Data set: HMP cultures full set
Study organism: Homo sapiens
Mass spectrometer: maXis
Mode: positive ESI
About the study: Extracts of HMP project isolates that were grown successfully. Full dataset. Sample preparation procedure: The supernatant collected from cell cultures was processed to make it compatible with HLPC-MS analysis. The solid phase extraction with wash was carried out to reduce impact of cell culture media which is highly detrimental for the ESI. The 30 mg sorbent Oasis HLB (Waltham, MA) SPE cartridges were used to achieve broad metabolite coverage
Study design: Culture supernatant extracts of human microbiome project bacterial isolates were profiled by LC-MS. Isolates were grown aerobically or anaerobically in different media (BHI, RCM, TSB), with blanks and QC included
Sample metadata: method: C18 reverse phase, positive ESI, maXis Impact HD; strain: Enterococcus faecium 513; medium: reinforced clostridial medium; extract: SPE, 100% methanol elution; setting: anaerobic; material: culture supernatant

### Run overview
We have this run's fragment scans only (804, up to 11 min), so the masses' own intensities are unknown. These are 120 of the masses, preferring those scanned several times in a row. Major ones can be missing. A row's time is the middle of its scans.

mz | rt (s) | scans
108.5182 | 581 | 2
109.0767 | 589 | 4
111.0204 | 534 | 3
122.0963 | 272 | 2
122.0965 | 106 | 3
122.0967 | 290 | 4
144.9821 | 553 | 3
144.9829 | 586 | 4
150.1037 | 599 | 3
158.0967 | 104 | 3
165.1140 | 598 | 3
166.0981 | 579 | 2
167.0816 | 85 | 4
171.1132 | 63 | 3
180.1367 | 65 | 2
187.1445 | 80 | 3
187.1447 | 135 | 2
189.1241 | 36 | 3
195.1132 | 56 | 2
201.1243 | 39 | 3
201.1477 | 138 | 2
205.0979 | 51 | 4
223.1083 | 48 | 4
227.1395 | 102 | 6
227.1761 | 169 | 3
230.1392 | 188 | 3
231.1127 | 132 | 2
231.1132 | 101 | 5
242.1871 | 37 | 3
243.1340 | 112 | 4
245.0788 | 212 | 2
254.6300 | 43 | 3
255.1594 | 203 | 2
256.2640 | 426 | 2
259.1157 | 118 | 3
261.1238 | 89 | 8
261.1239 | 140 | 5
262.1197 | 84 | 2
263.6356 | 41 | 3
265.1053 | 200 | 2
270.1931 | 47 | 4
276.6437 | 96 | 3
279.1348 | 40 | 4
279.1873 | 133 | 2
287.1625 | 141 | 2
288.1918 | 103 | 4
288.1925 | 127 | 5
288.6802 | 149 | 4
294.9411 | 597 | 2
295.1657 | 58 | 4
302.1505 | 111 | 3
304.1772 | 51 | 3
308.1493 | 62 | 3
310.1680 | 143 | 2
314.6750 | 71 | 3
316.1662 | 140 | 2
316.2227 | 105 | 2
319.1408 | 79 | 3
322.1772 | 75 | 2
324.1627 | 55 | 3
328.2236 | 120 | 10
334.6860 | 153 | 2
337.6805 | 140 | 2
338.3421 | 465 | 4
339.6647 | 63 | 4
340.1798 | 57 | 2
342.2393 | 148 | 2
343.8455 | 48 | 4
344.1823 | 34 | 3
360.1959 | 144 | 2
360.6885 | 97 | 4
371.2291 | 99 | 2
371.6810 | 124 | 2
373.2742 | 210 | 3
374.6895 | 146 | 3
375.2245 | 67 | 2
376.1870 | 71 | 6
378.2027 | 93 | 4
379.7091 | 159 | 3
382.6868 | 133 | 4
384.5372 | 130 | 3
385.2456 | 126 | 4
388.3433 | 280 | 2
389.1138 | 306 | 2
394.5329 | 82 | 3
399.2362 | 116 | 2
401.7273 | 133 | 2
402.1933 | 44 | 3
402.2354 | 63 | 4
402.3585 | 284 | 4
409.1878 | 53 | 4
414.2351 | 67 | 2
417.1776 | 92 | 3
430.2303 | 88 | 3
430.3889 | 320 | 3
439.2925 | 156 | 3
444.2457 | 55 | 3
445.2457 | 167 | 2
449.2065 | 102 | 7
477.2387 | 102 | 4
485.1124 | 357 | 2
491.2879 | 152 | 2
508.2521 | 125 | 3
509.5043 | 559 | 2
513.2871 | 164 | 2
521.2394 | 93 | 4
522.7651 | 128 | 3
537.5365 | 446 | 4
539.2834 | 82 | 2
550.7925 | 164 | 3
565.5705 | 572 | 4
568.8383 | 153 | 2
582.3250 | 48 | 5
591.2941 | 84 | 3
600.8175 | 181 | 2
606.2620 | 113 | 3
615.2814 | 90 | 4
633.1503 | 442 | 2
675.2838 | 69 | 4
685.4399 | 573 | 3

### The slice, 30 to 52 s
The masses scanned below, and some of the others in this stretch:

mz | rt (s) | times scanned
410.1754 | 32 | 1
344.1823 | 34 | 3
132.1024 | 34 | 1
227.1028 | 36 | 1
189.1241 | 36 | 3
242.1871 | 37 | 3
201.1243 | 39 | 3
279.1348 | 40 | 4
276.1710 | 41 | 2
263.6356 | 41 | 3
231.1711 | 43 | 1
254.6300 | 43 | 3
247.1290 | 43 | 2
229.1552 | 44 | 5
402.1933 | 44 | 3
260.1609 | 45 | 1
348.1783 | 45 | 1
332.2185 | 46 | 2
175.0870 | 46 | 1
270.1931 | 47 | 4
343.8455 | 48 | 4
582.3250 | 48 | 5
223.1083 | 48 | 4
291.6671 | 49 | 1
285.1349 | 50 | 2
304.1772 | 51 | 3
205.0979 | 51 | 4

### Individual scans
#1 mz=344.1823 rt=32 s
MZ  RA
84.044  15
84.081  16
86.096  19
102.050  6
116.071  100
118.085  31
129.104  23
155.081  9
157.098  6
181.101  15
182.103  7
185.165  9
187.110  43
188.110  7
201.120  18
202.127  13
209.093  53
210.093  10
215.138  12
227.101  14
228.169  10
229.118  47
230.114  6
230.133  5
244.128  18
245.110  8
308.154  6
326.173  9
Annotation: Tentatively Glu-Val-Pro, CC(C)C(NC(=O)C(N)CCC(=O)O)C(=O)N1CCCC1C(=O)O or a related isomer (C15H25N3O6, [M+H]+).
Structure candidates for C15H25N3O6 [M+H]+, most likely first: Glu-Val-Pro, CC(C)C(NC(=O)C(N)CCC(=O)O)C(=O)N1CCCC1C(=O)O (36%) | Val-Glu-Pro, CC(C)C(N)C(=O)NC(CCC(=O)O)C(=O)N1CCCC1C(=O)O (3%) | none of these (61%)
Annotated peaks: 326.173 C15H24N3O5+ loss of H2O | 244.128 C10H18N3O4+ | 230.114 C9H16N3O4+ | 229.118 C10H17N2O4+ | 228.169 C11H22N3O2+ | 215.138 C10H19N2O3+ | 210.093 C14H12NO+ | 209.093 C10H13N2O3+ | 187.110 C11H13N3+• | 185.165 C10H21N2O+ | 181.101 C14H13+ | 157.098 C7H13N2O2+ | 155.081 C7H11N2O2+ | 118.085 C5H12NO2+ | 116.071 C5H10NO2+ | 86.096 C5H12N+ | 84.081 C5H10N+ | 84.044 C4H6NO+

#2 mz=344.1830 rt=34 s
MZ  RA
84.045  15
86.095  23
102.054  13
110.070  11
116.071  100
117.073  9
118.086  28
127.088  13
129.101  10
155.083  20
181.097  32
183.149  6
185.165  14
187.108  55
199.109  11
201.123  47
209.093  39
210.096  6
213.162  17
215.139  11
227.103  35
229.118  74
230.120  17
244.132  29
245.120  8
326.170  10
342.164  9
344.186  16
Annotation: Ion C15H26N3O6+, likely [M+H]+ of C15H25N3O6; structure open.
Annotated peaks: 344.186 C15H26N3O6+ precursor | 326.170 C15H24N3O5+ loss of H2O | 229.118 C10H17N2O4+ | 227.103 C10H15N2O4+ | 215.139 C10H19N2O3+ | 209.093 C10H13N2O3+ | 201.123 C9H17N2O3+ | 199.109 C9H15N2O3+ | 187.108 C8H15N2O3+ | 185.165 C10H21N2O+ | 183.149 C10H19N2O+ | 181.097 C9H13N2O2+ | 129.101 C6H13N2O+ | 118.086 C5H12NO2+ | 116.071 C5H10NO2+ | 102.054 C4H8NO2+ | 86.095 C5H12N+ | 84.045 C4H6NO+

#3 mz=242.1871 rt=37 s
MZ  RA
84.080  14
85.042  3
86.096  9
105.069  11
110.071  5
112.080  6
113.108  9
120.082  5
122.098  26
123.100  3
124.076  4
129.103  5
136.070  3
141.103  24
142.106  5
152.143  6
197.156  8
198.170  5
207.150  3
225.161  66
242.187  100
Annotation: Ion formula probably C12H24N3O2+.
Structure candidates for C12H23N3O2 [M+H]+, most likely first: 3-(4-aminobutyl)-6-(2-methylpropyl)piperazine-2,5-dione, CC(C)CC1NC(=O)C(CCCCN)NC1=O (28%) | 3-(4-aminobutyl)-6-[(2S)-butan-2-yl]piperazine-2,5-dione, CCC(C)C1NC(=O)C(CCCCN)NC1=O (in silico) (7%) | none of these (65%)
Annotated peaks: 242.187 C12H24N3O2+ precursor | 225.161 C12H21N2O2+ loss of NH3 | 207.150 C12H19N2O+ loss of H2O + NH3 | 152.143 C10H18N+ loss of C2H6N2O2 | 141.103 C7H13N2O+ | 129.103 C6H13N2O+ | 124.076 C7H10NO+ | 120.082 C8H10N+ | 113.108 C6H13N2+ | 110.071 C5H8N3+ | 105.069 C8H9+ | 86.096 C5H12N+ | 84.080 C5H10N+

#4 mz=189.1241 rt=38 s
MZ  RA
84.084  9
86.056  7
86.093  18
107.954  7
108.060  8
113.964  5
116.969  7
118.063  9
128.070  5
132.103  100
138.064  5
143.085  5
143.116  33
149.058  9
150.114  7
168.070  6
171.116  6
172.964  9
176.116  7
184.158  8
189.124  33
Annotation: Ion C8H17N2O3+, likely [M+H]+ of C8H16N2O3; structure open.

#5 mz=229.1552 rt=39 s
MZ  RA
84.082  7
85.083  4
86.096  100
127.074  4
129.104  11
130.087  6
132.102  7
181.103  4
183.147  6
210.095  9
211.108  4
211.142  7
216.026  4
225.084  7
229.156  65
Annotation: Ion C11H21N2O3+, likely [M+H]+ of C11H20N2O3; structure open. Class: Carboxylic acids and derivatives.
Annotated peaks: 229.156 C11H21N2O3+ precursor | 132.102 C6H14NO2+ loss of C5H7NO | 130.087 C6H12NO2+ loss of C5H9NO | 86.096 C5H12N+ | 84.082 C5H10N+

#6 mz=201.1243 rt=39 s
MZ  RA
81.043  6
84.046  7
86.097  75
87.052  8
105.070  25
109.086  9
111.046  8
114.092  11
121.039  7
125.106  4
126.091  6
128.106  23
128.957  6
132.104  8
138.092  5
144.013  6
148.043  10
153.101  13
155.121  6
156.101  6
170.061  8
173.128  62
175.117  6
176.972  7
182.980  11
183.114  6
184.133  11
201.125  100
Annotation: Ion C9H17N2O3+, likely [M+H]+ of C9H16N2O3; structure open. Class: Carboxylic acids and derivatives.
Structure candidates for C9H16N2O3 [M+H]+, most likely first: CC(C)CC1N=C(O)C(CO)N=C1O (21%) | none of these (79%)
Annotated peaks: 201.125 C9H17N2O3+ precursor | 173.128 C8H17N2O2+ loss of CO | 156.101 C8H14NO2+ loss of CH3NO | 138.092 C8H12NO+ loss of CH5NO2 | 126.091 C7H12NO+ loss of C2H5NO2 | 121.039 C6H5N2O+ | 114.092 C6H12NO+ loss of C3H5NO2 | 105.070 C8H9+ | 86.097 C5H12N+

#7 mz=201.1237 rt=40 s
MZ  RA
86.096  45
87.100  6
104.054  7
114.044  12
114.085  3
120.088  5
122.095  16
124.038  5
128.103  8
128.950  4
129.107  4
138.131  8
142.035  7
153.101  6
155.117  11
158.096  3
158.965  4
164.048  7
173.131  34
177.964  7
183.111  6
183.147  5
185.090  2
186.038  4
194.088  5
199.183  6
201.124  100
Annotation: Ion C9H17N2O3+, likely [M+H]+ of C9H16N2O3; structure open.

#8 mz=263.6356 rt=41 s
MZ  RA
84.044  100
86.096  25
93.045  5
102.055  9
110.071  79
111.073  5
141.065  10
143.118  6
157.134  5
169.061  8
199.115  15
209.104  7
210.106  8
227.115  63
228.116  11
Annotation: Not annotated.

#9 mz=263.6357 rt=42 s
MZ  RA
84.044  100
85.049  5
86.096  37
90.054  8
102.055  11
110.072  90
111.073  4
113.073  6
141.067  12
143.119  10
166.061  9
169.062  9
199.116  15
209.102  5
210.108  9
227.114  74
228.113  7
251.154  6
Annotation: Unassigned.

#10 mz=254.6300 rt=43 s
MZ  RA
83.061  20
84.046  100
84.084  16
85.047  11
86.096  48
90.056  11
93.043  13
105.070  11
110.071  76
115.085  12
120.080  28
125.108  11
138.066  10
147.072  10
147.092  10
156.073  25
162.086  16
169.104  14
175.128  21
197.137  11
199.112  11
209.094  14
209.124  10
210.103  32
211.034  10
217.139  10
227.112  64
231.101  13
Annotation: No confident match or formula.

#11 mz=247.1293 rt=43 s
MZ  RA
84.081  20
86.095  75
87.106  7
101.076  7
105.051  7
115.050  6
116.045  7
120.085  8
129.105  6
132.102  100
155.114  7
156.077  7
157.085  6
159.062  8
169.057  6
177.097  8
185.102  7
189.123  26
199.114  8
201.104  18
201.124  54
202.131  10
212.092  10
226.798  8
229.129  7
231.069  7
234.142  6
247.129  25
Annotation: Ion C10H19N2O5+, likely [M+H]+ of C10H18N2O5; structure open. Class: Carboxylic acids and derivatives.
Annotated peaks: 247.129 C10H19N2O5+ precursor | 212.092 C10H14NO4+ loss of H2O + NH3 | 201.124 C9H17N2O3+ loss of CH2O2 | 189.123 C8H17N2O3+ loss of C2H2O2 | 157.085 C8H13O3+ loss of C2H6N2O2 | 132.102 C6H14NO2+ | 115.050 C4H7N2O2+ | 86.095 C5H12N+ | 84.081 C5H10N+

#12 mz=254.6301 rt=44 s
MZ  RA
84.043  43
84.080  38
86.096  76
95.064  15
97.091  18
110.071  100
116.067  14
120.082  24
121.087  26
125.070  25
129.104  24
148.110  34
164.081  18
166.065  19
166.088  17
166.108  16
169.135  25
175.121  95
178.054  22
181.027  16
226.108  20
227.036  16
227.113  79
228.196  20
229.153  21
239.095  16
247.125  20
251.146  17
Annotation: Unassigned.

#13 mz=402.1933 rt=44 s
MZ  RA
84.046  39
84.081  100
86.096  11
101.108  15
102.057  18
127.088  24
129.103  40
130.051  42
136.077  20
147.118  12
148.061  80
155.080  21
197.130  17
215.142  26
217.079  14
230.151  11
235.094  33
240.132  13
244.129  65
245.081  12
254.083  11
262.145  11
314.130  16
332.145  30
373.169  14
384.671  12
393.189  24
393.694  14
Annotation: Low-mass fragments fit 147.118 C11H15+, 136.077 C8H10NO+, 129.103 C6H13N2O+, 101.108 C5H13N2+, 86.096 C5H12N+, 84.081 C5H10N+, 84.046 C4H6NO+.

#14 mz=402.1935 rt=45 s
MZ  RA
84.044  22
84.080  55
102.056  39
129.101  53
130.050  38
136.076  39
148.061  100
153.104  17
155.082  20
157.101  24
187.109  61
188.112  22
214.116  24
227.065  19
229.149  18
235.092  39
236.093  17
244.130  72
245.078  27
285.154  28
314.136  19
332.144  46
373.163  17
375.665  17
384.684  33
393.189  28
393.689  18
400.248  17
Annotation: Low-mass fragments fit 157.101 C12H13+, 130.050 C5H8NO3+, 102.056 C4H8NO2+, 84.080 C5H10N+.

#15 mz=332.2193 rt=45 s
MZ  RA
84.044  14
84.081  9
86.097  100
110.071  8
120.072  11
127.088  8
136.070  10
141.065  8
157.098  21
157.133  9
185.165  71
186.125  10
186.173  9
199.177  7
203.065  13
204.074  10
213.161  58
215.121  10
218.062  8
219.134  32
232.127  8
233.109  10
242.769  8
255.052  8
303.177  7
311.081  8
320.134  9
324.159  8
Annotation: Ion formula probably C15H30N3O5+.
Structure candidates for C15H29N3O5 [M+H]+, most likely first: Marimastat, CNC(=O)C(NC(=O)C(CC(C)C)C(O)C(=O)NO)C(C)(C)C (7%) | Ile-Ser-Ile, CCC(C)C(N)C(=O)NC(CO)C(=O)NC(C(=O)O)C(C)CC (3%) | none of these (90%)
Annotated peaks: 219.134 C9H19N2O4+ | 213.161 C11H21N2O2+ | 203.065 C7H11N2O5+ | 186.125 C8H16N3O2+ | 185.165 C10H21N2O+ | 157.133 C8H17N2O+ | 141.065 C6H9N2O2+ | 127.088 C6H11N2O+ | 110.071 C5H8N3+ | 86.097 C5H12N+ | 84.081 C5H10N+ | 84.044 C4H6NO+

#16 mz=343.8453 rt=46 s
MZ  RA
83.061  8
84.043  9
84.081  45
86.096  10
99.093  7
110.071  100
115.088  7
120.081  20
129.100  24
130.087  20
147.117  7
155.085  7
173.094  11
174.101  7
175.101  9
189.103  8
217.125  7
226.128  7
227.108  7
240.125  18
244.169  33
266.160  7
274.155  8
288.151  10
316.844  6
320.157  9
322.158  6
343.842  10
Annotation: Low-mass fragments fit 130.087 C6H12NO2+, 120.081 C8H10N+, 99.093 C5H11N2+, 86.096 C5H12N+, 84.081 C5H10N+, 83.061 C4H7N2+.

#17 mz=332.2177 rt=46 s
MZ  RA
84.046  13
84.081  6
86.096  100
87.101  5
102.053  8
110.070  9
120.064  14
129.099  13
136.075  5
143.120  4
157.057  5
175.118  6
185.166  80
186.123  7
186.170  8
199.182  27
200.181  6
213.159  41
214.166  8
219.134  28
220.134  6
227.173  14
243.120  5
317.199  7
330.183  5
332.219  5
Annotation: Ion C15H30N3O5+, likely [M+H]+ of C15H29N3O5; structure open. Class: Polypeptides.
Structure candidates for C15H29N3O5 [M+H]+, most likely first: Ile-Val-Thr, CCC(C)C(N)C(=O)NC(C(=O)NC(C(=O)O)C(C)O)C(C)C (26%) | Leu-Val-Thr, CC(C)CC(N)C(=O)NC(C(=O)NC(C(=O)O)C(C)O)C(C)C (21%) | none of these (53%)
Annotated peaks: 332.219 C15H30N3O5+ precursor | 220.134 C13H18NO2+ | 219.134 C9H19N2O4+ | 213.159 C11H21N2O2+ | 199.182 C11H23N2O+ | 186.123 C8H16N3O2+ | 185.166 C10H21N2O+ | 136.075 C8H10NO+ | 86.096 C5H12N+ | 84.081 C5H10N+

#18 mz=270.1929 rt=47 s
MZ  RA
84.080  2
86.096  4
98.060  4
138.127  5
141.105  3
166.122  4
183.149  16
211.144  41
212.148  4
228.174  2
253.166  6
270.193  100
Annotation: Tentatively cyclo(L-Leu-Arg), CC(C)CC1NC(=O)C(CCCNC(=N)N)NC1=O or a related isomer (C12H23N5O2, [M+H]+). Class: Carboxylic acids and derivatives.
Structure candidates for C12H23N5O2 [M+H]+, most likely first: cyclo(L-Leu-Arg), CC(C)CC1NC(=O)C(CCCNC(=N)N)NC1=O (36%) | CCC(C)C1NC(=O)C(CCCNC(=N)N)NC1=O (in silico) (8%) | none of these (56%)
Annotated peaks: 270.193 C12H24N5O2+ precursor | 253.166 C12H21N4O2+ loss of NH3 | 211.144 C11H19N2O2+ loss of CH5N3 | 183.149 C10H19N2O+ loss of C2H5N3O | 166.122 C10H16NO+ | 138.127 C9H16N+ | 98.060 C5H8NO+ | 86.096 C5H12N+ | 84.080 C5H10N+

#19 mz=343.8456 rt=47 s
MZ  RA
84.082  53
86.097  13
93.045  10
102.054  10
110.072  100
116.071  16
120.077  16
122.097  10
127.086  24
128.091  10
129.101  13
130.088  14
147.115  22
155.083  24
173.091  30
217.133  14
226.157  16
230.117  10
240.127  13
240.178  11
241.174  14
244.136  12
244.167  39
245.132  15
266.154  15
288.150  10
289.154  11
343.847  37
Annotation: Low-mass fragments fit 130.088 C6H12NO2+, 122.097 C8H12N+, 116.071 C5H10NO2+, 102.054 C4H8NO2+, 86.097 C5H12N+, 84.082 C5H10N+.

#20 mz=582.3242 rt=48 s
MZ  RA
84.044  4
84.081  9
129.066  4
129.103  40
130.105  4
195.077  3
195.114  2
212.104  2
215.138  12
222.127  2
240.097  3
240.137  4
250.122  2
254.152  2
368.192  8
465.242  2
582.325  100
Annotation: Ion C26H44N7O8+, likely [M+H]+ of C26H43N7O8; structure open. Class: Polypeptides.
Annotated peaks: 582.325 C26H44N7O8+ precursor | 368.192 C16H26N5O5+ | 250.122 C17H16NO+ | 240.137 C16H18NO+ | 222.127 C16H16N+ | 215.138 C10H19N2O3+ | 212.104 C9H14N3O3+ | 195.077 C9H11N2O3+ | 129.103 C6H13N2O+ | 129.066 C5H9N2O2+ | 84.081 C5H10N+ | 84.044 C4H6NO+

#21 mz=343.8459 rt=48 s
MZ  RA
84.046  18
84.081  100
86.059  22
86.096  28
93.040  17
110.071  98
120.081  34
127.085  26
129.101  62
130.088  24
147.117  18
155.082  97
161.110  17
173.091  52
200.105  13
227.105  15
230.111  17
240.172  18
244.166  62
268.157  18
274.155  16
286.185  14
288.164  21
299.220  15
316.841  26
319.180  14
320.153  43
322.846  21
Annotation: Low-mass fragments fit 120.081 C8H10N+, 86.096 C5H12N+, 84.081 C5H10N+.

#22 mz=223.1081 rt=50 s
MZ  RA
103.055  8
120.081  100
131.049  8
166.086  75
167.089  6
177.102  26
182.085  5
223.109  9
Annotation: Neutral formula C11H14N2O3 ([M+H]+); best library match Glycyl-L-phenylalanine, SMILES NCC(=O)NC(Cc1ccccc1)C(=O)O. Belongs to Organic acids and derivatives / Carboxylic acids and derivatives.
Annotated peaks: 223.109 C11H15N2O3+ precursor | 177.102 C10H13N2O+ loss of CH2O2 | 166.086 C9H12NO2+ (piece *NC(Cc1ccccc1)C(=O)O) | 131.049 C9H7O+ loss of C2H8N2O2 | 120.081 C8H10N+ phenylalanine immonium | 103.055 C8H7+

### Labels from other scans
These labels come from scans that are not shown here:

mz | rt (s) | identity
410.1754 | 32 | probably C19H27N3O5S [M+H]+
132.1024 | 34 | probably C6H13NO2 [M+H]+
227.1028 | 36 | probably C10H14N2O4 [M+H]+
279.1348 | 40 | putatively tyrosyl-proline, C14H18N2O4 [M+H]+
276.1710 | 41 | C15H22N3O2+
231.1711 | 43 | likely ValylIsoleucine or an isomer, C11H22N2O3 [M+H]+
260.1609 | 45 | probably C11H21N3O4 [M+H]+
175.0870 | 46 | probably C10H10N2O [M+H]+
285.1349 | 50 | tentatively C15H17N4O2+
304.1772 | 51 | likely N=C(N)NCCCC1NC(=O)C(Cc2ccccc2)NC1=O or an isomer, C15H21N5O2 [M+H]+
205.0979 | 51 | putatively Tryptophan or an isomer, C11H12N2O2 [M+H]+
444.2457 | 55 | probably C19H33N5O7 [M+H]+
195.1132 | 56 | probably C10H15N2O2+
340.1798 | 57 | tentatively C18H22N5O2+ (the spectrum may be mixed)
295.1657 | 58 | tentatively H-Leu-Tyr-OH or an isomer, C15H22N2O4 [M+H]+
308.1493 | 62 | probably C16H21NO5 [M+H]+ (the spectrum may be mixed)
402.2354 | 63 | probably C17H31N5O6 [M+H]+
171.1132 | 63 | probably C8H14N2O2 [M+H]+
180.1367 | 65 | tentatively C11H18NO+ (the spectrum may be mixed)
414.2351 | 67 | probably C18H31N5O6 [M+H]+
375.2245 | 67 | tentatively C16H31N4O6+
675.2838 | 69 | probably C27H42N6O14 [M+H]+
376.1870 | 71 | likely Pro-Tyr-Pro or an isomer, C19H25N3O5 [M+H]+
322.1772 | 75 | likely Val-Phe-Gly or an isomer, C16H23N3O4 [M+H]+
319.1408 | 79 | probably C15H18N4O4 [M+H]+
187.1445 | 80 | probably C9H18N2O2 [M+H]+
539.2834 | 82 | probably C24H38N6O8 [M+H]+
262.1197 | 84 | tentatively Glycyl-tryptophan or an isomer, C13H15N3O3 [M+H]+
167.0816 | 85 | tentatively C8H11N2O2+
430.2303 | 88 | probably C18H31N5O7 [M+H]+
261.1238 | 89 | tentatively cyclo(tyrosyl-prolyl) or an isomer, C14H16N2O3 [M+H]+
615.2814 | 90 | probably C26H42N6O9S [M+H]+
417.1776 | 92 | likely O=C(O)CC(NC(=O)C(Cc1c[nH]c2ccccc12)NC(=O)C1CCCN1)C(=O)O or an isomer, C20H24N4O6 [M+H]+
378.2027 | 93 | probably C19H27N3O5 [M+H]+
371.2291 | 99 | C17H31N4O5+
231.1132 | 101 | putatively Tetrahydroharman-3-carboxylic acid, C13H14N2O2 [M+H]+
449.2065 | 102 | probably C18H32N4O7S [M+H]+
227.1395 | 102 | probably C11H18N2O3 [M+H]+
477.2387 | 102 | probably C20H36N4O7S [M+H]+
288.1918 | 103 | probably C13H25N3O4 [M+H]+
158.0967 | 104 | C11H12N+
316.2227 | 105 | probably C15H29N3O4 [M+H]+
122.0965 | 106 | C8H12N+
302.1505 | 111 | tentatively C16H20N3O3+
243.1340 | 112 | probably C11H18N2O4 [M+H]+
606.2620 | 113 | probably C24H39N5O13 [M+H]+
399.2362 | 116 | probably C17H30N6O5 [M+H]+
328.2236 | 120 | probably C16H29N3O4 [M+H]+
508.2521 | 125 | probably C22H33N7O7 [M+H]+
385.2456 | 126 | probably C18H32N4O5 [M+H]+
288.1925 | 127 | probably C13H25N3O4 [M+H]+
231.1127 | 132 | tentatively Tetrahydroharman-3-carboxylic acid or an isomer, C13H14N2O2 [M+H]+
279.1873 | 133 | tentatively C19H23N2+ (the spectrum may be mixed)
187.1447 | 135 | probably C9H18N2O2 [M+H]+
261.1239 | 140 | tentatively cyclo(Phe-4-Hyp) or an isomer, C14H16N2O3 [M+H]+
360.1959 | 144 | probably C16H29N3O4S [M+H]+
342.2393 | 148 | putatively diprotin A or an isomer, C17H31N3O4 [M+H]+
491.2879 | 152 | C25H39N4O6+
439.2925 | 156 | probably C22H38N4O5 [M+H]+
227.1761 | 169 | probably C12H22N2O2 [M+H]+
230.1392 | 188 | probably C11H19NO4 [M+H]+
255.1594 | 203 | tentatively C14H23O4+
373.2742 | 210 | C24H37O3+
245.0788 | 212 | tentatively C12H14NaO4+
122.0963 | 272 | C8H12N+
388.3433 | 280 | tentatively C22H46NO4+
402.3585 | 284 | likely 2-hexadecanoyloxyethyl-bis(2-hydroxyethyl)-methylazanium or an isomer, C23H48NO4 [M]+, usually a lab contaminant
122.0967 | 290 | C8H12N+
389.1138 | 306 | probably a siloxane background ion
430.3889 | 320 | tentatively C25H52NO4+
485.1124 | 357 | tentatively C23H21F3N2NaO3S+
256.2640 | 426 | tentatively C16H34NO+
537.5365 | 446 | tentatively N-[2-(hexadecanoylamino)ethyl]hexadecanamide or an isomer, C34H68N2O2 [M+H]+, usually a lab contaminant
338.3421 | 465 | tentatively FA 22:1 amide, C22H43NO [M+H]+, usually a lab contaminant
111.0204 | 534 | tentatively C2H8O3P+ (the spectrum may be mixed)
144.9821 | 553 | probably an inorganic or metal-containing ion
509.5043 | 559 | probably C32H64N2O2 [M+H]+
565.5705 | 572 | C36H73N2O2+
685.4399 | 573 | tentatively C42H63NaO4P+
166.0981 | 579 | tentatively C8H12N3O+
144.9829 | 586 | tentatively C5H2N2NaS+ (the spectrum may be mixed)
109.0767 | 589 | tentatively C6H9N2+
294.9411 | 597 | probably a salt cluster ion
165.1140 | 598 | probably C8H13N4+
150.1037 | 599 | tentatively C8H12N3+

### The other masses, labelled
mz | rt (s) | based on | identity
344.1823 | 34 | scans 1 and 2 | tentatively Glu-Val-Pro or an isomer, C15H25N3O6 [M+H]+
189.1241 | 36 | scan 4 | probably C8H16N2O3 [M+H]+
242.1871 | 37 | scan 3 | tentatively C12H24N3O2+
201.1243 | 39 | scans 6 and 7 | probably C9H16N2O3 [M+H]+
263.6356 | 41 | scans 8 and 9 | unlabelled
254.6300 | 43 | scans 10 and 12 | unlabelled
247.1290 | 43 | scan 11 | probably C10H18N2O5 [M+H]+
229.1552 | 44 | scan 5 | probably C11H20N2O3 [M+H]+
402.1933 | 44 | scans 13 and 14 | unlabelled
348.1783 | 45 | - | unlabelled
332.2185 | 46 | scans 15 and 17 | probably C15H29N3O5 [M+H]+
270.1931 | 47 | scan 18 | tentatively cyclo(L-Leu-Arg) or an isomer, C12H23N5O2 [M+H]+
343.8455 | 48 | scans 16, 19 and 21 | unlabelled
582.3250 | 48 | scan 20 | probably C26H43N7O8 [M+H]+
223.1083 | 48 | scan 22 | putatively Glycyl-L-phenylalanine, C11H14N2O3 [M+H]+
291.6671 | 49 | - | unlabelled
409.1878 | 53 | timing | probably [2M+H]+ of the molecule that gives 205.0979 (putatively Tryptophan or an isomer)
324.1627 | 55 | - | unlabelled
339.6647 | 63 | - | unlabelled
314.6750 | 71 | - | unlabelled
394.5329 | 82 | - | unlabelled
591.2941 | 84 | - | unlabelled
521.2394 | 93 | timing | probably [2M+H]+ of the molecule that gives 261.1238 (tentatively cyclo(tyrosyl-prolyl) or an isomer)
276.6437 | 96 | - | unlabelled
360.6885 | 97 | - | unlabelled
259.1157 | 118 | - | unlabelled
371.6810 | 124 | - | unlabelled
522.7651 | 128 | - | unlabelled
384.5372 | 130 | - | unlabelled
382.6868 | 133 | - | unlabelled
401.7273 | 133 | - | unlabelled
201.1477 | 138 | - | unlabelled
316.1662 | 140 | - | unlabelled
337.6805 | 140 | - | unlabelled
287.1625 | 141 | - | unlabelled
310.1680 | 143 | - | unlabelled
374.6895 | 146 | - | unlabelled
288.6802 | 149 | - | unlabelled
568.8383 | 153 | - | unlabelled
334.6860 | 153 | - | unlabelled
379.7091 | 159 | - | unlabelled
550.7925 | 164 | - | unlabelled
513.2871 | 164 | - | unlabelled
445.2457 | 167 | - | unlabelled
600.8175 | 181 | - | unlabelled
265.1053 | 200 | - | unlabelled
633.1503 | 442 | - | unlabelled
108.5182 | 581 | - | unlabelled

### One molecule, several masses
- At 51 s, 2 masses probably come from one molecule, putatively Tryptophan or an isomer (C11H12N2O2): 205.0979 [M+H]+ and 409.1878 [2M+H]+.
- At 89 s, 2 masses probably come from one molecule, tentatively cyclo(tyrosyl-prolyl) or an isomer (C14H16N2O3): 261.1238 [M+H]+ and 521.2394 [2M+H]+.